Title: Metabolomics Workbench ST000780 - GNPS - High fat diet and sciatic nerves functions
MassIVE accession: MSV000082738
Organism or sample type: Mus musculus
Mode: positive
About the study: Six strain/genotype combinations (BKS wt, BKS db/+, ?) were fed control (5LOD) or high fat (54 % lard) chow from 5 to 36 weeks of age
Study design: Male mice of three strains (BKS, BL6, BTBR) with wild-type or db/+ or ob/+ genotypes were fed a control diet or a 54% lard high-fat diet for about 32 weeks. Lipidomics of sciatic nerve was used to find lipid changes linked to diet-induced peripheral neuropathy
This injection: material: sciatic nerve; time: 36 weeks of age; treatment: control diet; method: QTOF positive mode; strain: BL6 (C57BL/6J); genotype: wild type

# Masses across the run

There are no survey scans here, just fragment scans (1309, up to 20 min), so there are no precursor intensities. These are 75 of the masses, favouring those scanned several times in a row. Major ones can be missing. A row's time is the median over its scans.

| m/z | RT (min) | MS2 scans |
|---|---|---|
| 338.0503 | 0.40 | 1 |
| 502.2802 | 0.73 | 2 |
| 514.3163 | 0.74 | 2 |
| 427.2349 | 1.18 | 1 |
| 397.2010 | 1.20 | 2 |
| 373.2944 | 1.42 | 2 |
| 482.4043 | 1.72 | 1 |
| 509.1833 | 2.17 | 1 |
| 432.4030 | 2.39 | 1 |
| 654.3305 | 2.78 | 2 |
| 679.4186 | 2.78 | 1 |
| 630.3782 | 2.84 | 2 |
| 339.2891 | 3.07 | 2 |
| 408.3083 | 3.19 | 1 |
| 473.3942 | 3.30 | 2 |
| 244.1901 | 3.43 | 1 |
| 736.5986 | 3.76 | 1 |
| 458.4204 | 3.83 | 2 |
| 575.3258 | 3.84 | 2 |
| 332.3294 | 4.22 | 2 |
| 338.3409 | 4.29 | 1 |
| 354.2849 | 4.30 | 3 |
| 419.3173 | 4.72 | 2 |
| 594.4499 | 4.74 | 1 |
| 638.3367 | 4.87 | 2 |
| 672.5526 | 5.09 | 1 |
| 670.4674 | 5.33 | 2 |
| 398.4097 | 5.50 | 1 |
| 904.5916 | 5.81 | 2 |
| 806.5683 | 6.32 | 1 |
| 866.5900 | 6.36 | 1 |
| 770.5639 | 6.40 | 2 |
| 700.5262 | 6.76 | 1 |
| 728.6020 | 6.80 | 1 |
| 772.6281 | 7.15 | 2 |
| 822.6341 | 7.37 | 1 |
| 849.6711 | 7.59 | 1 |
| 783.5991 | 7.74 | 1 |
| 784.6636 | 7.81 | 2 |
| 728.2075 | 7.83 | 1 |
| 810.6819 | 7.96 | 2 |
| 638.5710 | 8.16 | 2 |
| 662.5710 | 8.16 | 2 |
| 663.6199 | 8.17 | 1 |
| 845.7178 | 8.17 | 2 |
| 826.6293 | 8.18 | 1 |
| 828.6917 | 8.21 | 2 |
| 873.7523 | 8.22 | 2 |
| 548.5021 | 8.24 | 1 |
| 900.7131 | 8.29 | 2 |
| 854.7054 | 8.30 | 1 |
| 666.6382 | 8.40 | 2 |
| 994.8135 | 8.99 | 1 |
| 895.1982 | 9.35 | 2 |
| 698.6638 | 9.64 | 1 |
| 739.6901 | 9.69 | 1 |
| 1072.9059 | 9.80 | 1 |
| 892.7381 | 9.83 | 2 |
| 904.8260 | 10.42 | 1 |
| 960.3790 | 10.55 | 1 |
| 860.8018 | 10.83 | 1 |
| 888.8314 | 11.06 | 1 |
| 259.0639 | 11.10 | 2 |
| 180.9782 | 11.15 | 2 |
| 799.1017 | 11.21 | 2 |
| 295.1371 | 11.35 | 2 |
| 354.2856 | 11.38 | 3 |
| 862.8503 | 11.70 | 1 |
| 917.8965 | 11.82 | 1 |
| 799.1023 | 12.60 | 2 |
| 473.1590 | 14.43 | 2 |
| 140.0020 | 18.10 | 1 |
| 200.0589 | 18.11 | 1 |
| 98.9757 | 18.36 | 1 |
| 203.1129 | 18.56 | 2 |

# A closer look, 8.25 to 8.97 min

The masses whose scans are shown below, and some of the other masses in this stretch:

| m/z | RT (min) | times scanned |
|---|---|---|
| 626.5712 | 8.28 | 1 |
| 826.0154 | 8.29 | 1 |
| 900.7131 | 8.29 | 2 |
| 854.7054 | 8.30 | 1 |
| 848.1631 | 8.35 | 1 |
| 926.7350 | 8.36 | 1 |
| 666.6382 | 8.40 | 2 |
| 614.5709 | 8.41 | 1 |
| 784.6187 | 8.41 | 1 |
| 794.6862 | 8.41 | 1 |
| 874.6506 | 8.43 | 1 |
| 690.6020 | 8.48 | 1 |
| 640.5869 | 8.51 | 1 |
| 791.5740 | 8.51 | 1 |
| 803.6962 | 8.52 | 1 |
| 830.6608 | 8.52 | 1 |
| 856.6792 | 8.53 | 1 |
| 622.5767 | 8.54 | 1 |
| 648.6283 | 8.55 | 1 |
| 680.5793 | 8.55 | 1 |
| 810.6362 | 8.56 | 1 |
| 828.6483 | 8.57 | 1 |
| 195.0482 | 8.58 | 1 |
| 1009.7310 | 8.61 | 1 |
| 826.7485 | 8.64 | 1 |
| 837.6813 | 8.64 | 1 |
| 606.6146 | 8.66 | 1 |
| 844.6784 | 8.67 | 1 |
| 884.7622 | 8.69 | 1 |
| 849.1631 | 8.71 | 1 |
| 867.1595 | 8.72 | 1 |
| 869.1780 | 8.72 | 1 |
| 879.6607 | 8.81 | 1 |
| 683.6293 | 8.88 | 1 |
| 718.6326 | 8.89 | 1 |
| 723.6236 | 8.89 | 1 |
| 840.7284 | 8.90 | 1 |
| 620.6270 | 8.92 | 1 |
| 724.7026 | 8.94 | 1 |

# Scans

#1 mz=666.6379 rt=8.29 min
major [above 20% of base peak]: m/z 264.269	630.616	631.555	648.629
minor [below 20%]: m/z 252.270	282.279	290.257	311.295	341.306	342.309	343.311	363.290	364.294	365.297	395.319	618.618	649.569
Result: Lipid Cer 42:1;O3 (C42H83NO4, [M+H]+); chains and positions are not fixed.
Assigned peaks:
- 648.629 = C42H82NO3+ (H2O lost)
- 630.616 = C42H80NO2+ (2 H2O lost)
- 618.618 = C41H80NO2+ (CH4O2 lost)
- 363.290 = C23H39O3+
- 341.306 = C21H41O3+
- 282.279 = C18H36NO+
- 264.269 = C18H34N+
- 252.270 = C17H34N+

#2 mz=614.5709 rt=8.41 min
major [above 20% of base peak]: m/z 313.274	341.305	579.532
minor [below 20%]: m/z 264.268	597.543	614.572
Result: [M+NH4]+ of DG 16:0_18:0, C37H72O5 (rule-based lipid annotation).
Assigned peaks:
- 614.572 = C37H76NO5+ (precursor)
- 597.543 = C37H73O5+ (NH3 lost)
- 579.532 = C37H71O4+ (H2O + NH3 lost)
- 341.305 = C21H41O3+
- 313.274 = C19H37O3+

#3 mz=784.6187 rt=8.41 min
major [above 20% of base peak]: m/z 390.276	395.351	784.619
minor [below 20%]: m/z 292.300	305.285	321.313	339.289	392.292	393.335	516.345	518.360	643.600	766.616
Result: Ion C45H87NO7P+, likely [M+H]+ of C45H86NO7P; structure open.
Assigned peaks:
- 784.619 = C45H87NO7P+ (precursor)
- 766.616 = C45H85NO6P+ (H2O lost)
- 643.600 = C43H79O3+
- 518.360 = C27H53NO6P+
- 395.351 = C25H47O3+
- 393.335 = C25H45O3+
- 392.292 = C20H43NO4P+
- 390.276 = C20H41NO4P+
- 339.289 = C21H39O3+

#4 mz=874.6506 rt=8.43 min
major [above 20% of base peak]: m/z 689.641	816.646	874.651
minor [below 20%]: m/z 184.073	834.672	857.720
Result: phosphatidylserine; PS 42:1; C48H92NO10P; [M+H]+. Only the total of carbons and double bonds is known.
Assigned peaks:
- 874.651 = C48H93NO10P+ (precursor)
- 816.646 = C46H91NO8P+ (C2H2O2 lost)

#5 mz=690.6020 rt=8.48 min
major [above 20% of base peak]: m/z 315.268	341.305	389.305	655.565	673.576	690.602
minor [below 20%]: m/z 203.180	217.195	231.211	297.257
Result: DG 18:0_22:4, C43H76O5, [M+NH4]+; diacylglycerol by its class-specific fragments. Chain lengths come from the fragments; sn-positions and double-bond positions are open.
Assigned peaks:
- 690.602 = C43H80NO5+ (precursor)
- 673.576 = C43H77O5+ (NH3 lost)
- 655.565 = C43H75O4+ (H2O + NH3 lost)
- 389.305 = C25H41O3+
- 341.305 = C21H41O3+
- 315.268 = C22H35O+
- 297.257 = C22H33+
- 217.195 = C16H25+
- 203.180 = C15H23+

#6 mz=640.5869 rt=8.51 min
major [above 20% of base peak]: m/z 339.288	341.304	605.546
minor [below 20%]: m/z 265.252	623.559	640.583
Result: Lipid: DG 18:0_18:1 (C39H74O5, [M+NH4]+).
Assigned peaks:
- 640.583 = C39H78NO5+ (precursor)
- 623.559 = C39H75O5+ (NH3 lost)
- 341.304 = C21H41O3+
- 339.288 = C21H39O3+

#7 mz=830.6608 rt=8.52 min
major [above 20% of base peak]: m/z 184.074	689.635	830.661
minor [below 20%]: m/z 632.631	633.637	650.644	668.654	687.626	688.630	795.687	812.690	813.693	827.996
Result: The ion is C47H93NO8P+.
Assigned peaks:
- 830.661 = C47H93NO8P+ (precursor)
- 668.654 = C42H86NO4+
- 650.644 = C42H84NO3+
- 633.637 = C46H81+
- 184.074 = C5H15NO4P+

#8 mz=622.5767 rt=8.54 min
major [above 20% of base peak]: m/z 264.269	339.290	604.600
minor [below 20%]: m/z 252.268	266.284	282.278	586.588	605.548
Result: The ion is C39H76NO4+.
Assigned peaks:
- 339.290 = C21H39O3+
- 282.278 = C18H36NO+
- 266.284 = C18H36N+
- 264.269 = C18H34N+

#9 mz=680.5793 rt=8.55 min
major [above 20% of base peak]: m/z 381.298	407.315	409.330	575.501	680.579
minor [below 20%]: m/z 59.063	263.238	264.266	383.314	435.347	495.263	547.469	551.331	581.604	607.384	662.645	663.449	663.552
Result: Lipid: TG 38:2 (C41H74O6, [M+NH4]+).
Assigned peaks:
- 680.579 = C41H78NO6+ (precursor)
- 575.501 = C37H67O4+
- 409.330 = C25H45O4+
- 407.315 = C25H43O4+
- 383.314 = C23H43O4+

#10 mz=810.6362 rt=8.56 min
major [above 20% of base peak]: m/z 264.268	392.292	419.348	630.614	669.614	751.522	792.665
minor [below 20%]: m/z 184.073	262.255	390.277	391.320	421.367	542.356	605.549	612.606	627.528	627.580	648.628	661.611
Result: Best ion formula, uncertain: C47H89NO7P+. Another ion of the same compound would help confirm this.

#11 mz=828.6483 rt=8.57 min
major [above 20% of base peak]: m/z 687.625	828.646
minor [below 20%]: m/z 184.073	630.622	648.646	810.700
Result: Level 3: PE 42:2 | C47H90NO8P | [M+H]+.
Assigned peaks:
- 828.646 = C47H91NO8P+ (precursor)
- 648.646 = C46H82N+

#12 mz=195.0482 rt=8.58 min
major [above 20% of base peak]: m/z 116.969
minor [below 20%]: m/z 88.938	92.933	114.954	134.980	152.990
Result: Likely inorganic or metal-containing ion.

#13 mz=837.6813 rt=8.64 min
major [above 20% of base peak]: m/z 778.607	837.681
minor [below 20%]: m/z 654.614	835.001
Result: Probably SM 42:1;O2, C47H95N2O6P, as [M+Na]+.
Assigned peaks:
- 837.681 = C47H95N2NaO6P+ (precursor)
- 778.607 = C44H86NNaO6P+ (C3H9N lost)

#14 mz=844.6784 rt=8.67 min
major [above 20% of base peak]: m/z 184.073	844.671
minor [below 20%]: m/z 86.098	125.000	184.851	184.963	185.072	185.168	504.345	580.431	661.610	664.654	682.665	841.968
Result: Lipid: PC 40:1 (C48H94NO8P, [M+H]+).
Assigned peaks:
- 844.671 = C48H95NO8P+ (precursor)
- 184.073 = C5H15NO4P+
- 125.000 = C2H6O4P+

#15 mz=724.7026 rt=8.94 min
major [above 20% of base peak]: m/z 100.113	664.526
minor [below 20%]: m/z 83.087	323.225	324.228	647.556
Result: Low-mass fragments fit 100.113 C6H14N+, 83.087 C6H11+.

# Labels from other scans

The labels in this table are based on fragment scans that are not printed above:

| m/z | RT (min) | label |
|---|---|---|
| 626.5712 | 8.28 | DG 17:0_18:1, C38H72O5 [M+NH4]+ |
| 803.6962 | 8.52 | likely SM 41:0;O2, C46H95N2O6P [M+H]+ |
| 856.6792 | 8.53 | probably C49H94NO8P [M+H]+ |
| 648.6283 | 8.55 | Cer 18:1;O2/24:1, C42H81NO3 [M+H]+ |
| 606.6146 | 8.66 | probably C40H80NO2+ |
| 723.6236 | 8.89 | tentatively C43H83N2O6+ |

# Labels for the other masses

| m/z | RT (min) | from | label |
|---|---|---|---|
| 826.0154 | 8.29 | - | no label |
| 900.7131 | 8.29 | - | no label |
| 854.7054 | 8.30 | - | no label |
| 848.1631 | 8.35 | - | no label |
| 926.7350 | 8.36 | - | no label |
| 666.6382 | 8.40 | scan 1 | Cer 42:1;O3, C42H83NO4 [M+H]+ |
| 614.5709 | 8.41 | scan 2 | DG 16:0_18:0, C37H72O5 [M+NH4]+ |
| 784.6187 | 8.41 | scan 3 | probably C45H86NO7P [M+H]+ |
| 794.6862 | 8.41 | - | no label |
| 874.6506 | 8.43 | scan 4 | PS 42:1, C48H92NO10P [M+H]+ |
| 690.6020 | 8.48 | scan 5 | DG 18:0_22:4, C43H76O5 [M+NH4]+ |
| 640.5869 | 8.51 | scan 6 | DG 18:0_18:1, C39H74O5 [M+NH4]+ |
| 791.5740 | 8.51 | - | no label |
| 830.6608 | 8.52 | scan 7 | C47H93NO8P+ |
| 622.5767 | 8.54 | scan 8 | C39H76NO4+ |
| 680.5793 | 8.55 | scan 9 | TG 38:2, C41H74O6 [M+NH4]+ |
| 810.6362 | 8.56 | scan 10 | tentatively C47H89NO7P+ |
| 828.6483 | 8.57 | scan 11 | PE 42:2, C47H90NO8P [M+H]+ |
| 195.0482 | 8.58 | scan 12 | probably an inorganic or metal-containing ion |
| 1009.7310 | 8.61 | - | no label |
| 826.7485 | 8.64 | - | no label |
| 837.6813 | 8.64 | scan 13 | likely SM 42:1;O2, C47H95N2O6P [M+Na]+ |
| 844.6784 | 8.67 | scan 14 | PC 40:1, C48H94NO8P [M+H]+ |
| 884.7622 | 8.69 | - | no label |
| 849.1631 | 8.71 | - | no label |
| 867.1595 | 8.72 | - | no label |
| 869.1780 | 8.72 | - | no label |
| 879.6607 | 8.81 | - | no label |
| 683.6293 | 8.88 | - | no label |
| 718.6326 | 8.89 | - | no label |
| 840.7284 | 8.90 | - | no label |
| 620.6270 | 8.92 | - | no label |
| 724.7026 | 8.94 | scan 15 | no label |